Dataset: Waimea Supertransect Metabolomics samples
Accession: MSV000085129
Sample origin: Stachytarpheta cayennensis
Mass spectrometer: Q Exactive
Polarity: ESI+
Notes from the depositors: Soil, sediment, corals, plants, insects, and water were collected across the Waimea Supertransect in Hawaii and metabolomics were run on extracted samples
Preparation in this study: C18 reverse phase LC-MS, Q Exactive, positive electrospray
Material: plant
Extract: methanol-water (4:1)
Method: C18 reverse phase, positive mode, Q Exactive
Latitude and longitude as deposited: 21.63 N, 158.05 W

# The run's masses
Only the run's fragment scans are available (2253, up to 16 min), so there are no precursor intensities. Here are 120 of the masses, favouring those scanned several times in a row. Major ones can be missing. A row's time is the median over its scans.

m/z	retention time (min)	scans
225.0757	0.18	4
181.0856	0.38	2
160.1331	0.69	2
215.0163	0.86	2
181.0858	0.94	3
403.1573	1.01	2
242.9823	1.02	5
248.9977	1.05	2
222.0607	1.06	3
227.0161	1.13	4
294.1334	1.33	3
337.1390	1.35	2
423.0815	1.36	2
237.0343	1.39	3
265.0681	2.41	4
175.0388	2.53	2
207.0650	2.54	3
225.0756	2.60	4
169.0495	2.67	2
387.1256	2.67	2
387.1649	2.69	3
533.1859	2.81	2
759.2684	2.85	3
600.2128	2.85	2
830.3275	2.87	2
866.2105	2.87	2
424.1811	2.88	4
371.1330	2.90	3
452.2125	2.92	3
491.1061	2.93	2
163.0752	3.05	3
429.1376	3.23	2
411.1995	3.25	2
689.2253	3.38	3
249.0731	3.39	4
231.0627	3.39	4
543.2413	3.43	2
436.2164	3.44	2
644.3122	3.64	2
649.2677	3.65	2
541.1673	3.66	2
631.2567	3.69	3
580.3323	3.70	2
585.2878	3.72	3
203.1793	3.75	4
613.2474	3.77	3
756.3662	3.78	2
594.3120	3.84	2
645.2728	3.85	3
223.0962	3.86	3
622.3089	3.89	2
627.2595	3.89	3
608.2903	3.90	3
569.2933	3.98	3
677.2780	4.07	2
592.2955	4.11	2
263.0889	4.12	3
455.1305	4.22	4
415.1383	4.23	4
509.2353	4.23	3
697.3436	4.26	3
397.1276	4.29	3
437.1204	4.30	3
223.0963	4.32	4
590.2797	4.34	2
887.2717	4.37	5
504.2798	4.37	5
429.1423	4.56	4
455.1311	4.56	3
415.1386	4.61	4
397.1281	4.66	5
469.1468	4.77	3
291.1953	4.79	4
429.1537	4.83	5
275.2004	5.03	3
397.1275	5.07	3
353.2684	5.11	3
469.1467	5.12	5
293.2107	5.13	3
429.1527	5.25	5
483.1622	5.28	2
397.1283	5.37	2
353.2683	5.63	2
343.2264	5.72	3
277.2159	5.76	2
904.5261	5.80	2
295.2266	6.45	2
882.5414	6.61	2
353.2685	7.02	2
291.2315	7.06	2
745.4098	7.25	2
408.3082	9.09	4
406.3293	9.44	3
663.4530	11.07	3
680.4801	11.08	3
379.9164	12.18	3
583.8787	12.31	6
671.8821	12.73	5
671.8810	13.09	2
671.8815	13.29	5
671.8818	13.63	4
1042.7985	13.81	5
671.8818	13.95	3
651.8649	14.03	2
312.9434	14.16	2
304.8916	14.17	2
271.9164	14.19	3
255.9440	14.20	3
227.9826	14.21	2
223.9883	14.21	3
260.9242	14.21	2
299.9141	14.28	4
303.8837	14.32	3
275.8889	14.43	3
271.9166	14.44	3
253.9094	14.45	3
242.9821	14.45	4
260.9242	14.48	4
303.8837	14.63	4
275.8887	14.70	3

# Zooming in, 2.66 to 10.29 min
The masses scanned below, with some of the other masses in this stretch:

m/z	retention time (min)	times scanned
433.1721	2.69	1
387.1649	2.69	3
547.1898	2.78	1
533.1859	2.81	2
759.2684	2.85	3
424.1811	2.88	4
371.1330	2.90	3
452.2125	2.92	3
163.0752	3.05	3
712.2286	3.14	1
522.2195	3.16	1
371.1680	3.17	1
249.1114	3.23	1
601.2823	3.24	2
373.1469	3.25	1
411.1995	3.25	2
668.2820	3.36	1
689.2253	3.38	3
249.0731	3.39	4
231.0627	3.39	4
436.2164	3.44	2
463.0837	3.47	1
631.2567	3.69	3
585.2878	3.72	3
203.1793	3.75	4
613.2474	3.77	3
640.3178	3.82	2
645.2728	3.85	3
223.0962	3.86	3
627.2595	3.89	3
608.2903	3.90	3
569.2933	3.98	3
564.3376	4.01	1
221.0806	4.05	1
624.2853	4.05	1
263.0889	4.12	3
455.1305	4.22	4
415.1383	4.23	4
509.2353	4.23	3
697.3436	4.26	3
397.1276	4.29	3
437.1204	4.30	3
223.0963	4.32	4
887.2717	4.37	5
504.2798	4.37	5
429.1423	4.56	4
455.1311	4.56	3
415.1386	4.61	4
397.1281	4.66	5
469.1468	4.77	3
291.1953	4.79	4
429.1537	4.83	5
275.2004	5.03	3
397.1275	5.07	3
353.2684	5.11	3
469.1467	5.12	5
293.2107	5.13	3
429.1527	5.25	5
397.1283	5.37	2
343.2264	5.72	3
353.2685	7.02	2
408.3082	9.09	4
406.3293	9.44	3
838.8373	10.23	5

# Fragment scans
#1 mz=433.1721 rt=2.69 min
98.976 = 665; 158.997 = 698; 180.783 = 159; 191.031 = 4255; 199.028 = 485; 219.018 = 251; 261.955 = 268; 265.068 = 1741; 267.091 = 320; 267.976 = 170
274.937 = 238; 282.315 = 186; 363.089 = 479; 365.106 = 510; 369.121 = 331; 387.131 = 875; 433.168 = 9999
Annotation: Mass differences fit C2H6O to 387.131. Tentative formulas, best first: C21H29N4O2S2+ 0.13.

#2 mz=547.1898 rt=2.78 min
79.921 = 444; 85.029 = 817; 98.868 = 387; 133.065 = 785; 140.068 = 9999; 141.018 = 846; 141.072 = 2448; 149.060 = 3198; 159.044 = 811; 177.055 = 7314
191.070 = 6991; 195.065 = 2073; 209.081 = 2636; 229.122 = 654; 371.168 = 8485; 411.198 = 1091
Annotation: Fragments with one fitting formula: 141.018 C6H5O4+, 85.029 C4H5O2+.

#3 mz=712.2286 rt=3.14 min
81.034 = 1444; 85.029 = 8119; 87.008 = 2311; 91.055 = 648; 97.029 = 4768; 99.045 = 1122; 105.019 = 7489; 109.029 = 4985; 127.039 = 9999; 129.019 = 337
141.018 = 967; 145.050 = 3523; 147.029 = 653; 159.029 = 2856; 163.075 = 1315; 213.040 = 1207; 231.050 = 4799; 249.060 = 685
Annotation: Ion C28H42NO20+, likely [M+NH4]+ of C28H38O20; structure open. Confidence 0.88.
Peaks: m/z 81.034 C5H5O+ | m/z 85.029 C4H5O2+ | m/z 87.008 C3H3O3+ | m/z 91.055 C7H7+ | m/z 97.029 C5H5O2+ | m/z 99.045 C5H7O2+ | m/z 105.019 C3H5O4+ | m/z 109.029 C6H5O2+ | m/z 127.039 C6H7O3+ | m/z 141.018 C6H5O4+ | m/z 145.050 C6H9O4+ | m/z 147.029 C5H7O5+ | m/z 159.029 C6H7O5+ | m/z 163.075 C10H11O2+ | m/z 213.040 C9H9O6+ | m/z 231.050 C9H11O7+ | m/z 249.060 C9H13O8+

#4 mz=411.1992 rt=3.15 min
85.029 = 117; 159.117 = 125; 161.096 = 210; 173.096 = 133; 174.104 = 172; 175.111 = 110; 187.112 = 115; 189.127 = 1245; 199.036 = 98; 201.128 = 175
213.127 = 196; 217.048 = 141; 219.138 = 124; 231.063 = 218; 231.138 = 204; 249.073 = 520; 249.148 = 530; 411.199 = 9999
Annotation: Ion C19H32NaO8+, likely [M+Na]+ of C19H32O8; structure open. Another ion of the same compound would help confirm this. Confidence 0.85.
Peaks: m/z 85.029 C4H5O2+ | m/z 159.117 C12H15+ | m/z 161.096 C11H13O+ | m/z 173.096 C12H13O+ | m/z 174.104 C12H14O+• | m/z 175.111 C12H15O+ | m/z 187.112 C13H15O+ | m/z 189.127 C13H17O+ | m/z 201.128 C14H17O+ | m/z 213.127 C15H17O+ | m/z 219.138 C14H19O2+ | m/z 249.073 C11H14NaO5+ loss of C8H18O3 | m/z 411.199 C19H32NaO8+ (precursor)

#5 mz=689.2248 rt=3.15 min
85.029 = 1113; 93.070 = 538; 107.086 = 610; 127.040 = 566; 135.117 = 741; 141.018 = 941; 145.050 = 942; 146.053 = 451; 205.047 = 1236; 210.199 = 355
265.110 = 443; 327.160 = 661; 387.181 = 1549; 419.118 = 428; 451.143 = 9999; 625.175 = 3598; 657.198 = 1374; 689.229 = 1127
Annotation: Fragments with one fitting formula: 145.050 C6H9O4+, 141.018 C6H5O4+, 135.117 C10H15+, 107.086 C8H11+, 93.070 C7H9+, 85.029 C4H5O2+.

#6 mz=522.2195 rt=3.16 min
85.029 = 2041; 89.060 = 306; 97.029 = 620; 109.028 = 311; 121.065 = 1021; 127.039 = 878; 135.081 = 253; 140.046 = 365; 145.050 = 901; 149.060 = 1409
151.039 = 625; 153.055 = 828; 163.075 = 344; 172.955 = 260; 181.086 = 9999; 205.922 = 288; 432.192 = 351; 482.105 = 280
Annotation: [M+NH4]+ of C22H32O13; a weak lead is C=CCc1cc(OC)c(OC2OC(CO)C(O)C(O)C2O)c(OC2OC(CO)C(O)C(O)C2O)c1 or something close to it. Confidence 0.51.
Peaks: m/z 85.029 C4H5O2+ | m/z 97.029 C5H5O2+ | m/z 121.065 C8H9O+ | m/z 127.039 C6H7O3+ | m/z 145.050 C6H9O4+ | m/z 149.060 C9H9O2+ | m/z 151.039 C8H7O3+ | m/z 153.055 C8H9O3+ | m/z 181.086 C10H13O3+

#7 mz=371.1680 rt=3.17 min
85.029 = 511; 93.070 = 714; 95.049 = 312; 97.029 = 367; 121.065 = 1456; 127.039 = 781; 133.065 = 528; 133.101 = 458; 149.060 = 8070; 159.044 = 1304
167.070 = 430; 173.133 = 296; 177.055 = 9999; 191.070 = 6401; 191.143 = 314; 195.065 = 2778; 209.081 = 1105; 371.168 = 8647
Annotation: Fragments with one fitting formula: 127.039 C6H7O3+, 121.065 C8H9O+, 93.070 C7H9+, 85.029 C4H5O2+.

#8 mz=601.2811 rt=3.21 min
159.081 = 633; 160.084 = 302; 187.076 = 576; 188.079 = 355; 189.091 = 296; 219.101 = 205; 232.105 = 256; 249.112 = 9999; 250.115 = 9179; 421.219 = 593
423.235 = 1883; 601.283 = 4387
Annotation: Ion formula probably C27H46NaO13+. Confidence 0.66.
Peaks: m/z 159.081 C11H11O+ | m/z 187.076 C12H11O2+ | m/z 249.112 C14H17O4+ | m/z 423.235 C21H36NaO7+ loss of C6H10O6 | m/z 601.283 C27H46NaO13+ (precursor)

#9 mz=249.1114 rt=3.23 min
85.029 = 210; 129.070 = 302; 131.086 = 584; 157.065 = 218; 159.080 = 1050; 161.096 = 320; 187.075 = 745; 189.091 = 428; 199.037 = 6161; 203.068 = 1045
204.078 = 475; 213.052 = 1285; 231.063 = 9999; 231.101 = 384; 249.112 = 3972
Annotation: Ion formula C14H17O4+; adduct and structure open. A better scan would help confirm this. Much of the strong signal is not assigned to this ion.

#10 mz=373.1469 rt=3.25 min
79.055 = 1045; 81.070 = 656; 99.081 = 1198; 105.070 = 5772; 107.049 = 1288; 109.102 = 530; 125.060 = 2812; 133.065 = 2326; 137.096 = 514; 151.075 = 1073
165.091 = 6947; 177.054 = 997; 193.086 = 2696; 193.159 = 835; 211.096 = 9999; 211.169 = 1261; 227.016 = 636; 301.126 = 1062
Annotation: Ion C17H25O9+, likely [M+H]+ of C17H24O9; structure open. Confidence 0.73.
Peaks: m/z 79.055 C6H7+ | m/z 81.070 C6H9+ | m/z 99.081 C6H11O+ | m/z 105.070 C8H9+ | m/z 107.049 C7H7O+ | m/z 109.102 C8H13+ | m/z 125.060 C7H9O2+ | m/z 133.065 C9H9O+ | m/z 137.096 C9H13O+ | m/z 151.075 C9H11O2+ | m/z 165.091 C10H13O2+ | m/z 177.054 C10H9O3+ loss of C7H16O6 | m/z 193.086 C11H13O3+ loss of C6H12O6 | m/z 193.159 C13H21O+ loss of C4H4O8 | m/z 211.096 C11H15O4+ loss of C6H10O5 | m/z 211.169 C13H23O2+ loss of C4H2O7

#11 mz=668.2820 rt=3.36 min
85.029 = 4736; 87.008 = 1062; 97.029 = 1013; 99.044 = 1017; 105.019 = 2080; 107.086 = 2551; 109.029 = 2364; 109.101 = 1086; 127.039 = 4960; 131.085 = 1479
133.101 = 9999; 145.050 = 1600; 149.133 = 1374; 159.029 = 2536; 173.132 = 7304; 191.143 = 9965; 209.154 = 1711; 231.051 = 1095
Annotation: Fragments with one fitting formula: 173.132 C13H17+, 159.029 C6H7O5+, 149.133 C11H17+, 145.050 C6H9O4+, 133.101 C10H13+, 131.085 C10H11+, 127.039 C6H7O3+, 109.101 C8H13+, 109.029 C6H5O2+, 107.086 C8H11+, 105.019 C3H5O4+, 99.044 C5H7O2+, 87.008 C3H3O3+, 85.029 C4H5O2+. Tentative formulas, best first: C32H47NO12P+ 0.09.

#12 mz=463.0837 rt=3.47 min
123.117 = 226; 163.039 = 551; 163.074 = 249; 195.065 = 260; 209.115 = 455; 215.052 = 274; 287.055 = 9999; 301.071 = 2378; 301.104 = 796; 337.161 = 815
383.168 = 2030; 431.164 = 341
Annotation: Tentative formulas, best first: C13H21N4NaO11P+ 0.64; C17H23N2O9S2+ 0.36. If right, neutral C13H21N4O11P, [M+Na]+. If C13H21N4NaO11P+: assigned product ions: 301.071 C10H14N4O5P+, 287.055 C9H12N4O5P+, 209.115 C10H18NaO3+.

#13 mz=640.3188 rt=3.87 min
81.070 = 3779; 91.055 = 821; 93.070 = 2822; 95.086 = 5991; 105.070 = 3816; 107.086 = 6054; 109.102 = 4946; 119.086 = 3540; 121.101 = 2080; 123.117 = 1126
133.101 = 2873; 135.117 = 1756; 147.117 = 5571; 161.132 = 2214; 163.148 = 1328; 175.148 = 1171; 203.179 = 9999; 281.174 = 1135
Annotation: Ion formula probably C28H50NO15+. Another ion of the same compound would help confirm this. Confidence 0.71.
Peaks: m/z 81.070 C6H9+ | m/z 91.055 C7H7+ | m/z 93.070 C7H9+ | m/z 95.086 C7H11+ | m/z 105.070 C8H9+ | m/z 107.086 C8H11+ | m/z 109.102 C8H13+ | m/z 119.086 C9H11+ | m/z 121.101 C9H13+ | m/z 123.117 C9H15+ | m/z 133.101 C10H13+ | m/z 135.117 C10H15+ | m/z 147.117 C11H15+ | m/z 161.132 C12H17+ | m/z 163.148 C12H19+ | m/z 175.148 C13H19+ | m/z 203.179 C15H23+ | m/z 281.174 C16H25O4+

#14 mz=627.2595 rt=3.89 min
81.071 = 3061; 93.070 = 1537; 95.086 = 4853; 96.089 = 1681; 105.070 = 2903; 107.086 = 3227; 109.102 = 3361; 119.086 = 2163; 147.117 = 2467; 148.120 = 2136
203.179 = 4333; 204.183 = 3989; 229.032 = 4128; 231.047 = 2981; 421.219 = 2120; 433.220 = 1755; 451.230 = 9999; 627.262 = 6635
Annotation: Mass differences fit C6H8O6 to 451.230. Fragments with one fitting formula: 147.117 C11H15+, 119.086 C9H11+, 109.102 C8H13+, 107.086 C8H11+, 105.070 C8H9+, 95.086 C7H11+, 93.070 C7H9+.

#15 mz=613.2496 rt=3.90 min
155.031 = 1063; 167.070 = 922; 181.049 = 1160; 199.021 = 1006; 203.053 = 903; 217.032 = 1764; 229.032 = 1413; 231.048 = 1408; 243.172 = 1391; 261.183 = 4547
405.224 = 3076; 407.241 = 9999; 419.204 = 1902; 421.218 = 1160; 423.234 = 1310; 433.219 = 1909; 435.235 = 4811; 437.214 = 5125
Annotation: No annotation.

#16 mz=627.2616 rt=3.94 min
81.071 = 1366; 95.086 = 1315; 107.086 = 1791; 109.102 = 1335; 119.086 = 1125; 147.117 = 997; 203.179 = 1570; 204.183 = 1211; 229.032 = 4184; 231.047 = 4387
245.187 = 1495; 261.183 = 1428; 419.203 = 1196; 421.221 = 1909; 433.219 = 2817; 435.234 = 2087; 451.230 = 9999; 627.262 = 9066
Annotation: Ion formula probably C28H44NaO14+. Another ion of the same compound would help confirm this. Confidence 0.72.
Peaks: m/z 81.071 C6H9+ | m/z 95.086 C7H11+ | m/z 107.086 C8H11+ | m/z 109.102 C8H13+ | m/z 119.086 C9H11+ | m/z 147.117 C11H15+ | m/z 203.179 C15H23+ | m/z 229.032 C7H10NaO7+ | m/z 231.047 C7H12NaO7+ | m/z 245.187 C15H26NaO+ | m/z 261.183 C15H26NaO2+ | m/z 419.203 C21H32NaO7+ | m/z 421.221 C21H34NaO7+ | m/z 433.219 C22H34NaO7+ loss of C6H10O7 | m/z 451.230 C22H36NaO8+ loss of C6H8O6 | m/z 627.262 C28H44NaO14+ (precursor)

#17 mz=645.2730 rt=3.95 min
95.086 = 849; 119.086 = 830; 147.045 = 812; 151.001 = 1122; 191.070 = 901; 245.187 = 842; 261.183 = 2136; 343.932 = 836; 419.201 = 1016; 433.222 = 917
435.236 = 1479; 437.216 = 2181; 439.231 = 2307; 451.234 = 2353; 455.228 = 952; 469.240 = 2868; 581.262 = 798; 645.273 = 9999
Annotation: Ion C28H46NaO15+, likely [M+Na]+ of C28H46O15; structure open. A better scan would help confirm this. Confidence 0.72.
Peaks: m/z 95.086 C7H11+ | m/z 119.086 C9H11+ | m/z 147.045 C9H7O2+ | m/z 151.001 C5H4NaO4+ | m/z 191.070 C11H11O3+ | m/z 245.187 C15H26NaO+ | m/z 261.183 C15H26NaO2+ | m/z 433.222 C22H34NaO7+ | m/z 435.236 C22H36NaO7+ | m/z 439.231 C21H36NaO8+ | m/z 451.234 C24H35O8+ | m/z 455.228 C23H35O9+ loss of C5H11NaO6 | m/z 469.240 C22H38NaO9+ loss of C6H8O6 | m/z 645.273 C28H46NaO15+ (precursor)

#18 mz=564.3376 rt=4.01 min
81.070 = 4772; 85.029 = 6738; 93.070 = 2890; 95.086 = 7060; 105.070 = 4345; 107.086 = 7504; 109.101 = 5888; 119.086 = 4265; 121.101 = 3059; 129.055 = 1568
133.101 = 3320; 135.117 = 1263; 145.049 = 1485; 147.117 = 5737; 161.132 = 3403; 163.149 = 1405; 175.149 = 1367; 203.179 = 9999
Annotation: Ion C27H50NO11+, likely [M+NH4]+ of C27H46O11; structure open. Confidence 0.99.
Peaks: m/z 81.070 C6H9+ | m/z 85.029 C4H5O2+ | m/z 93.070 C7H9+ | m/z 95.086 C7H11+ | m/z 105.070 C8H9+ | m/z 107.086 C8H11+ | m/z 109.101 C8H13+ | m/z 119.086 C9H11+ | m/z 121.101 C9H13+ | m/z 129.055 C6H9O3+ | m/z 133.101 C10H13+ | m/z 135.117 C10H15+ | m/z 145.049 C6H9O4+ | m/z 147.117 C11H15+ | m/z 161.132 C12H17+ | m/z 163.149 C12H19+ | m/z 175.149 C13H19+ | m/z 203.179 C15H23+

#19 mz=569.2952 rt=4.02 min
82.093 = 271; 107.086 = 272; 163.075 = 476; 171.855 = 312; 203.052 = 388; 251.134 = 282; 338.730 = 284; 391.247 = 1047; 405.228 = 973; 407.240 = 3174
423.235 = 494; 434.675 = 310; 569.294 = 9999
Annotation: Appears at about the same time as scan 18, and together they fit one molecule, C27H46O11, as [M+NH4]+ there and [M+Na]+ here. That would make the ion C27H46NaO11+.
Peaks: m/z 107.086 C8H11+ | m/z 163.075 C10H11O2+ | m/z 203.052 C6H12NaO6+ | m/z 391.247 C23H35O5+ | m/z 407.240 C21H36NaO6+ loss of C6H10O5 | m/z 423.235 C21H36NaO7+ loss of C6H10O4 | m/z 569.294 C27H46NaO11+ (precursor)

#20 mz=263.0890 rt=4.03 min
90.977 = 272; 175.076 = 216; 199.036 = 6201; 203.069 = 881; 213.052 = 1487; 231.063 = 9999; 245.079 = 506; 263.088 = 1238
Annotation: Ion C12H16NaO5+, likely [M+Na]+ of C12H16O5; structure open. A better scan would help confirm this. Confidence 0.88.
Peaks: m/z 203.069 C10H12NaO3+ loss of C2H4O2 | m/z 231.063 C11H12NaO4+ loss of CH4O | m/z 245.079 C12H14NaO4+ loss of H2O | m/z 263.088 C12H16NaO5+ (precursor)

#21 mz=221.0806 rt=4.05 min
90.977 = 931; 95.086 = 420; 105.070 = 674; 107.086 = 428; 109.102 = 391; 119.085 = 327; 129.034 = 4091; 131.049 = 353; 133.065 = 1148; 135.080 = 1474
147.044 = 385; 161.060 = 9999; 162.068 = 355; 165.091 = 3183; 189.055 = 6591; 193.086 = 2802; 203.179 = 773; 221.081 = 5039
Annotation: Ion formula C12H13O4+; adduct and structure open. Confidence 1.00.
Peaks: m/z 105.070 C8H9+ loss of C4H4O4 | m/z 107.086 C8H11+ loss of C4H2O4 | m/z 129.034 C9H5O+ loss of C3H8O3 | m/z 133.065 C9H9O+ loss of C3H4O3 | m/z 135.080 C9H11O+ loss of C3H2O3 | m/z 161.060 C10H9O2+ loss of C2H4O2 | m/z 165.091 C10H13O2+ loss of C2O2 | m/z 189.055 C11H9O3+ loss of CH4O | m/z 193.086 C11H13O3+ loss of CO | m/z 221.081 C12H13O4+ (precursor)

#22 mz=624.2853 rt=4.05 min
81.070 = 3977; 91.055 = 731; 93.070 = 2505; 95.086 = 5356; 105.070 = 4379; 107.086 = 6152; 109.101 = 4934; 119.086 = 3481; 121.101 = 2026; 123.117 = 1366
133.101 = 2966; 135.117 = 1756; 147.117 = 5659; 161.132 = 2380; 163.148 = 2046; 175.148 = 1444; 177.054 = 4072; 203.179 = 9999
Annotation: Ion C27H46NO15+, likely [M+NH4]+ of C27H42O15; structure open. Confidence 0.78.
Peaks: m/z 81.070 C6H9+ | m/z 91.055 C7H7+ | m/z 93.070 C7H9+ | m/z 95.086 C7H11+ | m/z 105.070 C8H9+ | m/z 107.086 C8H11+ | m/z 109.101 C8H13+ | m/z 119.086 C9H11+ | m/z 121.101 C9H13+ | m/z 123.117 C9H15+ | m/z 133.101 C10H13+ | m/z 135.117 C10H15+ | m/z 147.117 C11H15+ | m/z 161.132 C12H17+ | m/z 163.148 C12H19+ | m/z 175.148 C13H19+ | m/z 177.054 C10H9O3+ | m/z 203.179 C15H23+

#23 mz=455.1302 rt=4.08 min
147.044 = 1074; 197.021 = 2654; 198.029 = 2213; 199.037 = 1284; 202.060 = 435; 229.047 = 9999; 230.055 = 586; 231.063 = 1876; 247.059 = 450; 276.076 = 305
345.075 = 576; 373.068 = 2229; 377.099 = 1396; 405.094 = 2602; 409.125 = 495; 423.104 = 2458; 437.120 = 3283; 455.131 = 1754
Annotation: Ion formula probably C22H24NaO9+. Confidence 0.66.
Peaks: m/z 147.044 C9H7O2+ | m/z 197.021 C10H6NaO3+ | m/z 198.029 C10H7NaO3+• | m/z 199.037 C10H8NaO3+ | m/z 229.047 C11H10NaO4+ | m/z 231.063 C11H12NaO4+ | m/z 247.059 C11H12NaO5+ | m/z 377.099 C20H18NaO6+ loss of C2H6O3 | m/z 423.104 C21H20NaO8+ loss of CH4O | m/z 437.120 C22H22NaO8+ loss of H2O | m/z 455.131 C22H24NaO9+ (precursor)

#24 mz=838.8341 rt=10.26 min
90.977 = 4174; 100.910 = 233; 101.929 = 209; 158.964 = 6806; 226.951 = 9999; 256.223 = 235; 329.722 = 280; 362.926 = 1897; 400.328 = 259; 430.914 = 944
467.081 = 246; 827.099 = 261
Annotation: Reads as salt cluster ion. A better scan would help confirm this. Confidence 0.68.

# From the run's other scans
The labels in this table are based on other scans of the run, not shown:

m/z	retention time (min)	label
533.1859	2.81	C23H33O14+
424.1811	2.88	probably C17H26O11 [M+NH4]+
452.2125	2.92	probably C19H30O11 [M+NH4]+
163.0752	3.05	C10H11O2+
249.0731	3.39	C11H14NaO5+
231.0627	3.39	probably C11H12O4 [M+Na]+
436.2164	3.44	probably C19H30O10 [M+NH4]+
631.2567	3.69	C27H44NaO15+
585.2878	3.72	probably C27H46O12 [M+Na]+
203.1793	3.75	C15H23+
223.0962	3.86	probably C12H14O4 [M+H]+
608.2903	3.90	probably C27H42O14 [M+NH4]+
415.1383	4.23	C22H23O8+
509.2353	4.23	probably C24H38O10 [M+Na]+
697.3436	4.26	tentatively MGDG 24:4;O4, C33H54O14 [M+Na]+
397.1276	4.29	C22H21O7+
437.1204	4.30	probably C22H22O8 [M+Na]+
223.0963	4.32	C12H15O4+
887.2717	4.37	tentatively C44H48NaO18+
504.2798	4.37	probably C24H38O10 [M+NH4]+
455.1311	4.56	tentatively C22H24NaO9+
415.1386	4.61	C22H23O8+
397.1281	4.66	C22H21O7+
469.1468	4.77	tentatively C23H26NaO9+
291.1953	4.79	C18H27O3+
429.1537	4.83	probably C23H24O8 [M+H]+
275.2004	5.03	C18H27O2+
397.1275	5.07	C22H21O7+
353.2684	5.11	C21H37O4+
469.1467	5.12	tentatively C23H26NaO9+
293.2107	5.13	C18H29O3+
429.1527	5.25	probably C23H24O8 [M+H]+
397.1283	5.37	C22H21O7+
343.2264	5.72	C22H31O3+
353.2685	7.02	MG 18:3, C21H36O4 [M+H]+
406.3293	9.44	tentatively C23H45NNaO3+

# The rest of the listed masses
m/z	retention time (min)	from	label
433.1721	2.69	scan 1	unlabelled
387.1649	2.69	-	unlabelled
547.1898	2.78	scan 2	unlabelled
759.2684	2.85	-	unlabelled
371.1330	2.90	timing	probably [M+H-2H2O]+ of the molecule that gives 424.1811 (C17H26O11)
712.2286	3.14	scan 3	probably C28H38O20 [M+NH4]+
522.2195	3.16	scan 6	tentatively C=CCc1cc(OC)c(OC2OC(CO)C(O)C(O)C2O)c(OC2OC(CO)C(O)C(O)C2O)c1 or an isomer, C22H32O13 [M+NH4]+
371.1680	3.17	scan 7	unlabelled
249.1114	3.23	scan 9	probably C14H17O4+ (the spectrum may be mixed)
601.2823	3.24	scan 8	tentatively C27H46NaO13+
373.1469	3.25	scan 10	probably C17H24O9 [M+H]+
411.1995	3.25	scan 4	probably C19H32O8 [M+Na]+
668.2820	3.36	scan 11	unlabelled
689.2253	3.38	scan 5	unlabelled
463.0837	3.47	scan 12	unlabelled
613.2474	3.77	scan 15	unlabelled
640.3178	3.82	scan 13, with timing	probably [M+NH4]+ of the molecule that gives 645.2728 (C28H46O15)
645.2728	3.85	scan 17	probably C28H46O15 [M+Na]+
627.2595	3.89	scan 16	tentatively C28H44NaO14+
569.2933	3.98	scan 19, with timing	probably [M+Na]+ of the molecule that gives 564.3376 (C27H46O11)
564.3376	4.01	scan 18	probably C27H46O11 [M+NH4]+
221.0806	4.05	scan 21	C12H13O4+
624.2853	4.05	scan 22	probably C27H42O15 [M+NH4]+
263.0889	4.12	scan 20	probably C12H16O5 [M+Na]+
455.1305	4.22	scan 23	tentatively C22H24NaO9+
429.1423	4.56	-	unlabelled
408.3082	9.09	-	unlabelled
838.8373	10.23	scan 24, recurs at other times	probably a salt cluster ion (perhaps background, or a peak's tail)

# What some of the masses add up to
- At 2.88 min, 2 masses probably come from one molecule, C17H26O11: 424.1811 [M+NH4]+ and 371.1330 [M+H-2H2O]+.
- At 3.85 min, 2 masses probably come from one molecule, C28H46O15: 645.2728 [M+Na]+ and 640.3178 [M+NH4]+.
- At 4.01 min, 2 masses probably come from one molecule, C27H46O11: 564.3376 [M+NH4]+ and 569.2933 [M+Na]+.